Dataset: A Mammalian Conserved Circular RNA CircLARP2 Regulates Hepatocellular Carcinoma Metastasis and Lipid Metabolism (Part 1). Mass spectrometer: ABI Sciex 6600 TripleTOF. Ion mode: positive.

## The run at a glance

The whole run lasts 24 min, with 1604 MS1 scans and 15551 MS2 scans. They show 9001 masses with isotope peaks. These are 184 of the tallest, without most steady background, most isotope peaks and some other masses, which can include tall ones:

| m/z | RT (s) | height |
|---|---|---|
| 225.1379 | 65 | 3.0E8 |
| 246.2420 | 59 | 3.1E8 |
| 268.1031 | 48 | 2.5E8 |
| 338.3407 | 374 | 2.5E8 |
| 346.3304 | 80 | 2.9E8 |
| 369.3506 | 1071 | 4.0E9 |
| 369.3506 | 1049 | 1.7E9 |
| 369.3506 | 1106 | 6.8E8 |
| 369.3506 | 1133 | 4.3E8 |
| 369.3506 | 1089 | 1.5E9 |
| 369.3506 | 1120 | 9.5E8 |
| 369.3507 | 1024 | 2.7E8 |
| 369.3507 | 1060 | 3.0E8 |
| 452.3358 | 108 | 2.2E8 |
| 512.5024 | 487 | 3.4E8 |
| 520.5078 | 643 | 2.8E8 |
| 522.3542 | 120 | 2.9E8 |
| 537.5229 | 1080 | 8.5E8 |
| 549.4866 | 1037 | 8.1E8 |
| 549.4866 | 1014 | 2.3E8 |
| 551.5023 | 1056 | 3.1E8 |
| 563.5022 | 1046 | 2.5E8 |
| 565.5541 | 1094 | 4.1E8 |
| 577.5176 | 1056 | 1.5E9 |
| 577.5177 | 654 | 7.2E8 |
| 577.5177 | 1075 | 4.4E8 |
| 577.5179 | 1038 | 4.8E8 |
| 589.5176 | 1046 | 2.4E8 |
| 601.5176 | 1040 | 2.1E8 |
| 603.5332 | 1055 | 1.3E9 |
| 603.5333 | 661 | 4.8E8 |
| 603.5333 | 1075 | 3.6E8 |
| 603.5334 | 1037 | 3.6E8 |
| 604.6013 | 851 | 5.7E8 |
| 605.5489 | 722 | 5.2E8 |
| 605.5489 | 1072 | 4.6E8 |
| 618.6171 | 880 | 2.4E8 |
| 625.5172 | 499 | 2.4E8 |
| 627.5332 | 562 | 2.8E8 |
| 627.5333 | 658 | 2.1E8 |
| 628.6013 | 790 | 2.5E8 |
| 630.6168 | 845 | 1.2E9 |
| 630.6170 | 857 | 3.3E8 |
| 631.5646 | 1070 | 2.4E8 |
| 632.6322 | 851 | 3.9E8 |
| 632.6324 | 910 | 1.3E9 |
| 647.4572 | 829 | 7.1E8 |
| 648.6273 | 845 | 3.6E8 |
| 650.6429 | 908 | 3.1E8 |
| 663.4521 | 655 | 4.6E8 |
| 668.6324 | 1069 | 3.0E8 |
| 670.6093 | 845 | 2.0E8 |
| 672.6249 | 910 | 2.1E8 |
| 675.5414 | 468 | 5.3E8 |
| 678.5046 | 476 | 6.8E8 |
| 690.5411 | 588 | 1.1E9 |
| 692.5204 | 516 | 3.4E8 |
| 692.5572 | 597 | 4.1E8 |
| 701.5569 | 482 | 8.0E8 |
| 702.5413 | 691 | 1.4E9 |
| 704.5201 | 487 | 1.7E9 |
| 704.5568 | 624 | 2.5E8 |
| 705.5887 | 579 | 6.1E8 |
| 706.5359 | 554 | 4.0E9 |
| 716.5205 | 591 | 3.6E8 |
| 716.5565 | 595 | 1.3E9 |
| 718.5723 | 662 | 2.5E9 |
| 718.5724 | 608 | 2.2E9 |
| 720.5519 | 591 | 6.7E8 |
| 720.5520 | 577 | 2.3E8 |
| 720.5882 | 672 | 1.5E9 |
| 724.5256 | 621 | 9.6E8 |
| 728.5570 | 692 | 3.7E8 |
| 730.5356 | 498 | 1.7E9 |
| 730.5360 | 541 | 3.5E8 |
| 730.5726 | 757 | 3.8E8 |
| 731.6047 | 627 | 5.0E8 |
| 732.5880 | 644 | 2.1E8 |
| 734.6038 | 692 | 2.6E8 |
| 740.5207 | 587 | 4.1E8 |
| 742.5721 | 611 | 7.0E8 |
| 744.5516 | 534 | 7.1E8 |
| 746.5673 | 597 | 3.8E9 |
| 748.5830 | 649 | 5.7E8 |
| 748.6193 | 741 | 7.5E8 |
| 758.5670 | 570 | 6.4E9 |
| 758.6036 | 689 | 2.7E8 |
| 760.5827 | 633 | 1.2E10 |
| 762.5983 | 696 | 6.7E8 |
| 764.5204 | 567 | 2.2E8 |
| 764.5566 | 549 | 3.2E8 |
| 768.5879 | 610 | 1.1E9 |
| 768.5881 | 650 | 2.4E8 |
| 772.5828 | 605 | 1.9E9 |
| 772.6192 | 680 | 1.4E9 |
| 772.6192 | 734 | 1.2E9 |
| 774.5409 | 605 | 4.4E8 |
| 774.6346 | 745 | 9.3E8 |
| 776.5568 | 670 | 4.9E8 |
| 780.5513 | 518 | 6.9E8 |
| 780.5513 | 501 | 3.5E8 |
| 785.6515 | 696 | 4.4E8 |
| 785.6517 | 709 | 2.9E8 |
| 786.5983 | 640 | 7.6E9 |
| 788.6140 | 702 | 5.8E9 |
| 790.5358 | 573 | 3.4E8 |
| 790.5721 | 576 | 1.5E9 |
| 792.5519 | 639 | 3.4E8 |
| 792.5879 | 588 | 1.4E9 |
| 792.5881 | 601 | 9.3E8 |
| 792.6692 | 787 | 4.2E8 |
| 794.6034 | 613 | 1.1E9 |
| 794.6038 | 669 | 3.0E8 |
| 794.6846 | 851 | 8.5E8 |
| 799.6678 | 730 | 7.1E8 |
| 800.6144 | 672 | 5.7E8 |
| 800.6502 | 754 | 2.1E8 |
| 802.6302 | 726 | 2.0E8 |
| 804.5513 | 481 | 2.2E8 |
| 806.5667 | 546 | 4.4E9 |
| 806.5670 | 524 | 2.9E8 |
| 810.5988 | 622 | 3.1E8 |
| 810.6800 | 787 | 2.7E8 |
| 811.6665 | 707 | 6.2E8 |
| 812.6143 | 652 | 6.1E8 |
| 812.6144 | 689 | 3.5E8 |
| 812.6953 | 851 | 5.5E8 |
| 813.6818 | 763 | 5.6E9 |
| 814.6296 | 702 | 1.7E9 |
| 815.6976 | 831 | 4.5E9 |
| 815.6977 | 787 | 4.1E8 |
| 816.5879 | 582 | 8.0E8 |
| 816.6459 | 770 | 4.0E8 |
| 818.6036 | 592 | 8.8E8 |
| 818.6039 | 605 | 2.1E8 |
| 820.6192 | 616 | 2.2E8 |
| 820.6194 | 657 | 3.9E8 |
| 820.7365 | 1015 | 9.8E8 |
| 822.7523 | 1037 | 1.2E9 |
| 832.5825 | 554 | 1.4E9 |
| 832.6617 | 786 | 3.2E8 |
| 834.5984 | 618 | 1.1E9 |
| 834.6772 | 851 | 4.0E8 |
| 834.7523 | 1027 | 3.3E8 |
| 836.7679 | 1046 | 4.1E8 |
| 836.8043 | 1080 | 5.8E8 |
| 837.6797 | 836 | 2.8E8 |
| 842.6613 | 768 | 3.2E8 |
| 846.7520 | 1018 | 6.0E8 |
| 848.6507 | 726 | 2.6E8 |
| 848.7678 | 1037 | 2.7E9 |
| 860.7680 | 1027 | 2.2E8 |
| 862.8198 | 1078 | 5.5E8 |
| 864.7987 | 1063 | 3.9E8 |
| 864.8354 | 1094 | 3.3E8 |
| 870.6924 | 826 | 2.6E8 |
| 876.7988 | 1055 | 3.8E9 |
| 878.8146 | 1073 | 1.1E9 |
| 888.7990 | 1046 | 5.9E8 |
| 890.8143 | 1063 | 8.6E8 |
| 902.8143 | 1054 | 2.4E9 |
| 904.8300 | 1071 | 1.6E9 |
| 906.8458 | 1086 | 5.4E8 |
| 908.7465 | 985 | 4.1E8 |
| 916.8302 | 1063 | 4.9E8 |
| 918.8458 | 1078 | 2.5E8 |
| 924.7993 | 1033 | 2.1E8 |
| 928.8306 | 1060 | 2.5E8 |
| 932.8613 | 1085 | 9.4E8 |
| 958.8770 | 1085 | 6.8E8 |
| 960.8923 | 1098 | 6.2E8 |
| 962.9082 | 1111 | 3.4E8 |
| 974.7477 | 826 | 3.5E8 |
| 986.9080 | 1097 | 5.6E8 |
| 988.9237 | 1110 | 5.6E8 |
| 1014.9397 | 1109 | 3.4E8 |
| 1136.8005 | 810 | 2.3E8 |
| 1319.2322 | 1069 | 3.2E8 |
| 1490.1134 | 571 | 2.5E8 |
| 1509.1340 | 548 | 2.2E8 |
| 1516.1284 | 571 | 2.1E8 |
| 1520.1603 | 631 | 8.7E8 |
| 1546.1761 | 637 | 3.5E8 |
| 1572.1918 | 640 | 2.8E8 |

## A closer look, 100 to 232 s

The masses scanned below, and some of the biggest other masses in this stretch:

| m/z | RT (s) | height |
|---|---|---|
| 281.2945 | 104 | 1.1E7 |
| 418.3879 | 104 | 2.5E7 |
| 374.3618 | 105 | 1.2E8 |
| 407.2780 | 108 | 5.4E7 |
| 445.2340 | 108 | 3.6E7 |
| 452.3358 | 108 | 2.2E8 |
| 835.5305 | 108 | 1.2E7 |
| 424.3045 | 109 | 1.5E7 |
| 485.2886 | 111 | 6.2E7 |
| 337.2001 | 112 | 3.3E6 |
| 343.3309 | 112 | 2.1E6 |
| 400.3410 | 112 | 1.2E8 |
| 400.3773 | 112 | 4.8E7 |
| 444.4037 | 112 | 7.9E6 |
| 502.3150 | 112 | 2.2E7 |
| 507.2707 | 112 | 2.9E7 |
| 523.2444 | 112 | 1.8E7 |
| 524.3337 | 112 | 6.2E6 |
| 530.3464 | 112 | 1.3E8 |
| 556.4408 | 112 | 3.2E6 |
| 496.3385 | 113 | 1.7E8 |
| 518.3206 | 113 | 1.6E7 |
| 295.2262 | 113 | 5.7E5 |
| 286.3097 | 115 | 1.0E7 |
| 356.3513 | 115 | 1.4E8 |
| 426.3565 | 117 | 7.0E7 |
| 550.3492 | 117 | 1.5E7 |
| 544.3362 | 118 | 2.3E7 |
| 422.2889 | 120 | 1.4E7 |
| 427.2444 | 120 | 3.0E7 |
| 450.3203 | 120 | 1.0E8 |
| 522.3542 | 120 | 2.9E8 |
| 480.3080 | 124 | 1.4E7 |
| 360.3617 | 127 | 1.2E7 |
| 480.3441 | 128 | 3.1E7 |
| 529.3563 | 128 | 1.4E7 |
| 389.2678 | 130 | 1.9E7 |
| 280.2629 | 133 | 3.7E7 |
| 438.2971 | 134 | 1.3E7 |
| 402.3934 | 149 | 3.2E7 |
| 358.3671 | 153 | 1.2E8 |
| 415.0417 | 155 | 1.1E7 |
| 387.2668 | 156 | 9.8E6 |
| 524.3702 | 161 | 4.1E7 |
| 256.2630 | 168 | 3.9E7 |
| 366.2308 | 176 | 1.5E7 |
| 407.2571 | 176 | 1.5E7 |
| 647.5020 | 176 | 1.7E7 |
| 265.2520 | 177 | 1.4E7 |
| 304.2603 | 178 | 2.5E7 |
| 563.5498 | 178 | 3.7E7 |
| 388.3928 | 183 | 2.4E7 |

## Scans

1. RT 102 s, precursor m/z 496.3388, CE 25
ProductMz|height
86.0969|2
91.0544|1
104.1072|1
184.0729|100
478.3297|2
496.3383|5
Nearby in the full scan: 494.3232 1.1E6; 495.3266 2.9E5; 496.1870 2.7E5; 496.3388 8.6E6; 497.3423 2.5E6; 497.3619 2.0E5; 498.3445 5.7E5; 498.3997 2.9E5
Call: Composition C24H51NO7P+; not identified further. Class: Glycerophospholipids.

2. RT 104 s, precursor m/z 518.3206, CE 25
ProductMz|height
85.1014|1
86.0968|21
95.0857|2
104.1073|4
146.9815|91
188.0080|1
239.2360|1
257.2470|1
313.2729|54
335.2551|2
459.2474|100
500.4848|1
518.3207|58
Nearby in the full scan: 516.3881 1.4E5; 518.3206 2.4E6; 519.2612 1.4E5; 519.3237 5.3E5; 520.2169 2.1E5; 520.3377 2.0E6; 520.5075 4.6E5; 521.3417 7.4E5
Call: Tentatively the lipid LPC 16:0 (C24H50NO7P, [M+Na]+).

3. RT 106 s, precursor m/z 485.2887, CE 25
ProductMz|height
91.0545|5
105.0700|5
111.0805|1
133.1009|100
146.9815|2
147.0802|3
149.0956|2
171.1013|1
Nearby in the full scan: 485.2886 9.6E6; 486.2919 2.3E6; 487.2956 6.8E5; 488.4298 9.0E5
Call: C29H40O6, [M+H]+: O1C(c2ccc(CCC)cc2)OC(C(O)CO)C2OC(c3ccc(CCC)cc3)OC(CCC)C12 or an isomer (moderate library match).

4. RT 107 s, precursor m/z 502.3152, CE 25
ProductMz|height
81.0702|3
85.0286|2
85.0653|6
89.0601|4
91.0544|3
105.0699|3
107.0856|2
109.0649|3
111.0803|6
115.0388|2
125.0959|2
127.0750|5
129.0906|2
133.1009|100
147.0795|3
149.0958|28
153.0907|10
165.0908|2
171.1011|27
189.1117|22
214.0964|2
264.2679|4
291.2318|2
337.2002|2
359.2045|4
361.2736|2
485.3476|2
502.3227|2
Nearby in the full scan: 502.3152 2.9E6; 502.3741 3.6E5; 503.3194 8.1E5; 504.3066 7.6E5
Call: Comes out with scan 3, and together they fit one molecule, C29H40O6, as [M+H]+ there and [M+NH4]+ here. [M+NH4]+ of C29H40O6; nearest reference CCCc1ccc(C2OC(C(O)CO)C3OC(c4ccc(CCC)cc4)OC(CCC)C3O2)cc1, or a close isomer.

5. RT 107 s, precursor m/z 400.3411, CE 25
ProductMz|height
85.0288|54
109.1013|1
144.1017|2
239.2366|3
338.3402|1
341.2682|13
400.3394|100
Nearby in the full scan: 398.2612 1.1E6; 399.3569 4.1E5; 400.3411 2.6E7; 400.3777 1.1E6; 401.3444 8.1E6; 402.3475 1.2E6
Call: [M+H]+ of CAR 16:0, C23H45NO4 (rule-based lipid annotation).

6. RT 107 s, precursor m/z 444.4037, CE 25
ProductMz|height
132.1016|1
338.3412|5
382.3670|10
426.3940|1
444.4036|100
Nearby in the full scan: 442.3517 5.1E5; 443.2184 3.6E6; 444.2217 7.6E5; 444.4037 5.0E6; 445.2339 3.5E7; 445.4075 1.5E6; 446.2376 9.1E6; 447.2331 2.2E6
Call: Composition C26H54NO4+; not identified further.
Structure candidates for C26H53NO4 [M+H]+, most likely first: 0.17 CCCCCCCCC=CCCCCCCCCN(CCOCCO)CCOCCO; 0.83 not listed

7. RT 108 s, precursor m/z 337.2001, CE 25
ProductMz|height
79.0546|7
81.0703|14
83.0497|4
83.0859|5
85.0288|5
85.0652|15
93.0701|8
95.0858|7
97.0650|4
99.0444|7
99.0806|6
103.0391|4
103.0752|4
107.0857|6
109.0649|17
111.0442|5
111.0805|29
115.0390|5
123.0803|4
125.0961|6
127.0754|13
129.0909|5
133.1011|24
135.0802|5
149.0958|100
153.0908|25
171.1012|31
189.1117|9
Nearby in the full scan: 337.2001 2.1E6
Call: Composition C19H29O5+; not identified further. Possibly formed in the source.

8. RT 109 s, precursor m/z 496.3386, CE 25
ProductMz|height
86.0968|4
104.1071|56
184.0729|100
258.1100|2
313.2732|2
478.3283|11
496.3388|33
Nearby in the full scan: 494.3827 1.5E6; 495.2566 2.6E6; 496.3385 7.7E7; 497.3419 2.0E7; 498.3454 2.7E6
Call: Comes out with scan 2, and the two masses fit one molecule, C24H50NO7P, as [M+Na]+ there and [M+H]+ here. Fragments are those of a lysophosphatidylcholine. Mass fits LPC 16:0, C24H50NO7P, as [M+H]+. The spectrum gives chain length, not branching or attachment site.

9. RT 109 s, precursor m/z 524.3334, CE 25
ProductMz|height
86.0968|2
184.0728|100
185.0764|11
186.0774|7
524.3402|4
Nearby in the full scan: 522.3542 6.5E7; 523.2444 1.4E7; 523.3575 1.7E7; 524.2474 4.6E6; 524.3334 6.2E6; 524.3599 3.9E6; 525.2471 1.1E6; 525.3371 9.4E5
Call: Ion C25H51NO8P+, likely [M+H]+ of C25H50NO8P; structure open. Class: Glycerophospholipids.

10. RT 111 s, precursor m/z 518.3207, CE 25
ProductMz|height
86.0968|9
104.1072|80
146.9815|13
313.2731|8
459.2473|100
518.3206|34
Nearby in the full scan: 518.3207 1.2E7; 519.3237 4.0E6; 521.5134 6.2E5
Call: Comes out with scan 8, and together they fit one molecule, C24H50NO7P, as [M+H]+ there and [M+Na]+ here. LPC 16:0, C24H50NO7P, [M+Na]+ (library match). (lysophosphatidylcholine)

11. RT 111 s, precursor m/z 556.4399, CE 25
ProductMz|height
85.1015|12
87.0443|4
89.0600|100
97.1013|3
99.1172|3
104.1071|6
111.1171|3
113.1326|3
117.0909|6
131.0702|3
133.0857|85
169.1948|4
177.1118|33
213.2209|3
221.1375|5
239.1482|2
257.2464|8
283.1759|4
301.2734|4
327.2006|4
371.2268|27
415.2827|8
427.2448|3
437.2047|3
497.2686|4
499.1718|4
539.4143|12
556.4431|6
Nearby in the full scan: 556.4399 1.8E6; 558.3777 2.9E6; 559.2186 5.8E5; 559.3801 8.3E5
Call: Composition C28H62NO9+; not identified further. Class: Organooxygen compounds.

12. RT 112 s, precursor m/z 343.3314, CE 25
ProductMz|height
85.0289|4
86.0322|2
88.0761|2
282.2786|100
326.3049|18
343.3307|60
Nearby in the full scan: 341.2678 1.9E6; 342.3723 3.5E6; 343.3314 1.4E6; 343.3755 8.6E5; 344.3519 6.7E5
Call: Ion C20H43N2O2+, likely [M+H]+ of C20H42N2O2; structure open.
Structure candidates for C20H42N2O2 [M+H]+, most likely first: 0.16 N-[2-(2-hydroxyethylamino)ethyl]hexadecanamide, CCCCCCCCCCCCCCCC(=O)NCCNCCO; 0.06 CCCCCCCCCCCCCCCC(=O)N(CCN)CCO (in silico); 0.78 not listed

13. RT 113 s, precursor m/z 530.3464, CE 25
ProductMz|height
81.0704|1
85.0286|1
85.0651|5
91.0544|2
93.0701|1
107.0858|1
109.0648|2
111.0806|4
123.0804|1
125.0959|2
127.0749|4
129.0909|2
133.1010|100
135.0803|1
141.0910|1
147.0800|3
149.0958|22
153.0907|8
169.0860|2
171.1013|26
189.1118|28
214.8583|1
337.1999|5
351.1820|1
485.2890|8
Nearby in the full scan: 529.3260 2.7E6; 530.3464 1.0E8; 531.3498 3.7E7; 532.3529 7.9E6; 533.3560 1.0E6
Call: Composition C31H48NO6+; not identified further. Class: Benzene and substituted derivatives.

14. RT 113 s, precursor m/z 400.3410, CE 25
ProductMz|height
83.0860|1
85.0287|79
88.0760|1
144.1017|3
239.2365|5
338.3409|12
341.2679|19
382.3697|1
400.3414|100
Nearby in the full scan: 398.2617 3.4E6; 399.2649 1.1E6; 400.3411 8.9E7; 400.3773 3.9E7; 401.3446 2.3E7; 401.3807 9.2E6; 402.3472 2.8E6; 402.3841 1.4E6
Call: acylcarnitine; CAR 16:0; C23H45NO4; [M+H]+.

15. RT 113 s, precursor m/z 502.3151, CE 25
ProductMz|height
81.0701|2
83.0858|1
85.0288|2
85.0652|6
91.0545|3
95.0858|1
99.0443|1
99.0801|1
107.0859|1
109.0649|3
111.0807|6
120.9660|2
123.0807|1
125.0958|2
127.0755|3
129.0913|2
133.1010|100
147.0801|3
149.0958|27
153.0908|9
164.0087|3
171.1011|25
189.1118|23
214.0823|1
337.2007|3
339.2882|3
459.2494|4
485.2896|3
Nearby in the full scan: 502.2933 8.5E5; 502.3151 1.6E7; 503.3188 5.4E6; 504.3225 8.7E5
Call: Elutes with scan 3, and together they fit one molecule, C29H40O6, as [M+H]+ there and [M+NH4]+ here. [M+NH4]+ of C29H40O6; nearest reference CCCc1ccc(C2OC(C(O)CO)C3OC(c4ccc(CCC)cc4)OC(CCC)C3O2)cc1, or a close isomer.

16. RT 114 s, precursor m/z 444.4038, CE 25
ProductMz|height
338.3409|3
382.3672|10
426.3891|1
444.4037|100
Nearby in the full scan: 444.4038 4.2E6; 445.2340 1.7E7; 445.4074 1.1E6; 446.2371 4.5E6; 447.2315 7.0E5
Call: Composition C26H54NO4+; not identified further.
Structure candidates for C26H53NO4 [M+H]+, most likely first: 0.17 CCCCCCCCC=CCCCCCCCCN(CCOCCO)CCOCCO; 0.83 not listed

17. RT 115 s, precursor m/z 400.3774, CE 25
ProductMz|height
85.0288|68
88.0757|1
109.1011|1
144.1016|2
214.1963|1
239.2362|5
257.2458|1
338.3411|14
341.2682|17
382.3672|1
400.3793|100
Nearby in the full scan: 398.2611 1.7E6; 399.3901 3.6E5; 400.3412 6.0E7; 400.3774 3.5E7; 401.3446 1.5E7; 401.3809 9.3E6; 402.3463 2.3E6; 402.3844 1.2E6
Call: Composition C24H50NO3+; not identified further.
Structure candidates for C24H49NO3 [M+H]+, most likely first: 0.20 CCCCCCCCC=CCCCCCCCCN(CCO)CCOCCO; 0.05 N,N-bis(2-hydroxyethyl)icosanamide, CCCCCCCCCCCCCCCCCCCC(=O)N(CCO)CCO; 0.75 not listed

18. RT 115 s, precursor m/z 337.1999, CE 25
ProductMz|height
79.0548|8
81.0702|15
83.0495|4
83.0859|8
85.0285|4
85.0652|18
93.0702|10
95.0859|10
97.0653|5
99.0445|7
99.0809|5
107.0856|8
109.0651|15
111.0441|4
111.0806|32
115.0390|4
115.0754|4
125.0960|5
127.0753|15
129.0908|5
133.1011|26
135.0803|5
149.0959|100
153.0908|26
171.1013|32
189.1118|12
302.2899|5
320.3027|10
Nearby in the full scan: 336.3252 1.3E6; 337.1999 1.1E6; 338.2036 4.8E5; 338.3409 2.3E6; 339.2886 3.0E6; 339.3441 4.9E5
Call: Composition C19H29O5+; not identified further. Possibly formed in the source.

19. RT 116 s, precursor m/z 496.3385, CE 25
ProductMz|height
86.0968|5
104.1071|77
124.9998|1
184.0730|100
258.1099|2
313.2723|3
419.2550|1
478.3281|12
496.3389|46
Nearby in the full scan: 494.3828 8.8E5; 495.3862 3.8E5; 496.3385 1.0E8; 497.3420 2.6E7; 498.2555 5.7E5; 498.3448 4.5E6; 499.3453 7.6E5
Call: This mass peaks at the same time as that of scan 2, and together they fit one molecule, C24H50NO7P, as [M+Na]+ there and [M+H]+ here. Lipid: LPC 16:0 (C24H50NO7P, [M+H]+). Branching and the place of the chain on the backbone are not determined.

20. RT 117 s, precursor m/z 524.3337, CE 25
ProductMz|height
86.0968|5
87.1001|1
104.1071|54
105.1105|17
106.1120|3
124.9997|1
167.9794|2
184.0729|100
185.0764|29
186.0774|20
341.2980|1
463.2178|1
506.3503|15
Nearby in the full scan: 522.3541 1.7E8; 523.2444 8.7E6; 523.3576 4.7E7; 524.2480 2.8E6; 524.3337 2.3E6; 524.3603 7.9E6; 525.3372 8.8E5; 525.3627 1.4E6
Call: Ion C25H51NO8P+, likely [M+H]+ of C25H50NO8P; structure open. Class: Glycerophospholipids.

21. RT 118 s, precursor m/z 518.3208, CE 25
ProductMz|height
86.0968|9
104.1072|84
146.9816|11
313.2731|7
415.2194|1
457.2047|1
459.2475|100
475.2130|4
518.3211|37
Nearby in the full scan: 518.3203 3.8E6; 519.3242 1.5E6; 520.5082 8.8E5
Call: Appears at about the same time as scan 8, and the two masses fit one molecule, C24H50NO7P, as [M+H]+ there and [M+Na]+ here. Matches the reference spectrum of LPC 16:0: C24H50NO7P, ion [M+Na]+.

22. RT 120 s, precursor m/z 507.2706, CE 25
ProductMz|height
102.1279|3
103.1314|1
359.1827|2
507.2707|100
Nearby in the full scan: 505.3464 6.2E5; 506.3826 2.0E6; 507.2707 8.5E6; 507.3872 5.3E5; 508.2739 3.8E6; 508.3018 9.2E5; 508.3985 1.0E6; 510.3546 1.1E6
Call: This mass peaks at the same time as that of scan 3, and together they fit one molecule, C29H40O6, as [M+H]+ there and [M+Na]+ here. That would make the ion C29H40NaO6+.

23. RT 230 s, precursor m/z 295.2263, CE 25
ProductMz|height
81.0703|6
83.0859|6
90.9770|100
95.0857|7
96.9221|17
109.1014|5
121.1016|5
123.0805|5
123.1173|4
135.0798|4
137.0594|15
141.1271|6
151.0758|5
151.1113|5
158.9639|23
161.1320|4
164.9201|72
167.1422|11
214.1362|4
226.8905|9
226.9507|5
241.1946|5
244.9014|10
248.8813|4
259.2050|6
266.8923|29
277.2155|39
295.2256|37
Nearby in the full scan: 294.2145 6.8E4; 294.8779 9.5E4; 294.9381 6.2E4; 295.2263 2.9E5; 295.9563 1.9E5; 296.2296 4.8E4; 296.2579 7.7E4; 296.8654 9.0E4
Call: Neutral losses: H2O to 277.2155. Ion C18H31O3+, likely [M+H]+ of C18H30O3; structure open. Some main peaks are unassigned, so the spectrum may be mixed.

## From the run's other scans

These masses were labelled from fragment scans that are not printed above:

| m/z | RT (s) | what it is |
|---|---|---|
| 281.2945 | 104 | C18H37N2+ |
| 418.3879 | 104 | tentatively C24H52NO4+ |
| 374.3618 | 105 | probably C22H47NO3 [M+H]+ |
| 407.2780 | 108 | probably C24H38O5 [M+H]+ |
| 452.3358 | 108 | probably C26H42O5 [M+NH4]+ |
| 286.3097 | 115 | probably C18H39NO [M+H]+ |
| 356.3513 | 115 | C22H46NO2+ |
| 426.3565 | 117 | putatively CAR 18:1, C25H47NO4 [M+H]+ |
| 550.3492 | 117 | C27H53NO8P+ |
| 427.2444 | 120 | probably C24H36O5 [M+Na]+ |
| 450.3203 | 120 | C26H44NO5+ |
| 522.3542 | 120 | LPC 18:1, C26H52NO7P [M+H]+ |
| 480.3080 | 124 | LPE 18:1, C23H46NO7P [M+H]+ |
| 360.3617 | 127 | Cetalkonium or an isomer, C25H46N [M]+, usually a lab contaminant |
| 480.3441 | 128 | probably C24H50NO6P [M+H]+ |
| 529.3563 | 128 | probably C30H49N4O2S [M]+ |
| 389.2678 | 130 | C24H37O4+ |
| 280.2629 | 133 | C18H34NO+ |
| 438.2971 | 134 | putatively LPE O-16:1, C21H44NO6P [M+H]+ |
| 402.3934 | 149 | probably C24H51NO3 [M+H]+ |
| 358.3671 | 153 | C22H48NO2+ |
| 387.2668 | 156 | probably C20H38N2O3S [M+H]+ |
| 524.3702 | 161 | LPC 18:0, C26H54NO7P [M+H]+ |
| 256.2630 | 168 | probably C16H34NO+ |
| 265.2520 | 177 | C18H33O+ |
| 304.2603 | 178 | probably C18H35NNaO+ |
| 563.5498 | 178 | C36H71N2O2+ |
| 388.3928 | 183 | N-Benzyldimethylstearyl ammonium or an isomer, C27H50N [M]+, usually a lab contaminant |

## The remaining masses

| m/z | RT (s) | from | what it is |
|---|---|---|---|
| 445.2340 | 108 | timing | probably [M+K]+ of the molecule that gives 407.2780 (C24H38O5) |
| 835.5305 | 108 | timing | probably [2M+Na]+ of the molecule that gives 407.2780 (C24H38O5) |
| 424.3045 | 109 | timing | probably [M+NH4]+ of the molecule that gives 407.2780 (C24H38O5) |
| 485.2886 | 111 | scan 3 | tentatively CCCc1ccc(C2OC(C(O)CO)C3OC(c4ccc(CCC)cc4)OC(CCC)C3O2)cc1 or an isomer, C29H40O6 [M+H]+ |
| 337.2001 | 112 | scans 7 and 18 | C19H29O5+ |
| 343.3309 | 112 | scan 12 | probably C20H42N2O2 [M+H]+ |
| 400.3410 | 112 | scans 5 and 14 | CAR 16:0, C23H45NO4 [M+H]+ |
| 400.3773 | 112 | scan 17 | C24H50NO3+ |
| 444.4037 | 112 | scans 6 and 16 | C26H54NO4+ |
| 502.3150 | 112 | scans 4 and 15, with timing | probably [M+NH4]+ of the molecule that gives 485.2886 (C29H40O6) |
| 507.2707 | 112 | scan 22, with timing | probably [M+Na]+ of the molecule that gives 485.2886 (C29H40O6) |
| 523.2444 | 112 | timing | probably [M+K]+ of the molecule that gives 485.2886 (C29H40O6) |
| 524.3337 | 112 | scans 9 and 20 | probably C25H50NO8P [M+H]+ |
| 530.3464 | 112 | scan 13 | C31H48NO6+ |
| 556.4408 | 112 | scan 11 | C28H62NO9+ |
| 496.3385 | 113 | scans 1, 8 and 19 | LPC 16:0, C24H50NO7P [M+H]+ |
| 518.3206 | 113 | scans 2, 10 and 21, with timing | probably [M+Na]+ of the molecule that gives 496.3385 (LPC 16:0) |
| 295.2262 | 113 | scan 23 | probably C18H30O3 [M+H]+ (the spectrum may be mixed) |
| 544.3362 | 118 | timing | probably [M+Na]+ of the molecule that gives 522.3542 (LPC 18:1) |
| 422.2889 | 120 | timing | probably [M+NH4]+ of the molecule that gives 427.2444 (C24H36O5) |
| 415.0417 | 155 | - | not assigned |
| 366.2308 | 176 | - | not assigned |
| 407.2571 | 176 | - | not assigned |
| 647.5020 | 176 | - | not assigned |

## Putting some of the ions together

- At 108 s, 4 masses probably come from one molecule, C24H38O5: 407.2780 [M+H]+, 424.3045 [M+NH4]+, 445.2340 [M+K]+ and 835.5305 [2M+Na]+.
- At 111 s, 4 masses probably come from one molecule, tentatively CCCc1ccc(C2OC(C(O)CO)C3OC(c4ccc(CCC)cc4)OC(CCC)C3O2)cc1 or an isomer (C29H40O6): 485.2886 [M+H]+, 507.2707 [M+Na]+, 502.3150 [M+NH4]+ and 523.2444 [M+K]+.
- At 113 s, 2 masses probably come from one molecule, LPC 16:0 (C24H50NO7P): 496.3385 [M+H]+ and 518.3206 [M+Na]+.
- At 120 s, 2 masses probably come from one molecule, LPC 18:1 (C26H52NO7P): 522.3542 [M+H]+ and 544.3362 [M+Na]+.
- At 120 s, 2 masses probably come from one molecule, C24H36O5: 427.2444 [M+Na]+ and 422.2889 [M+NH4]+.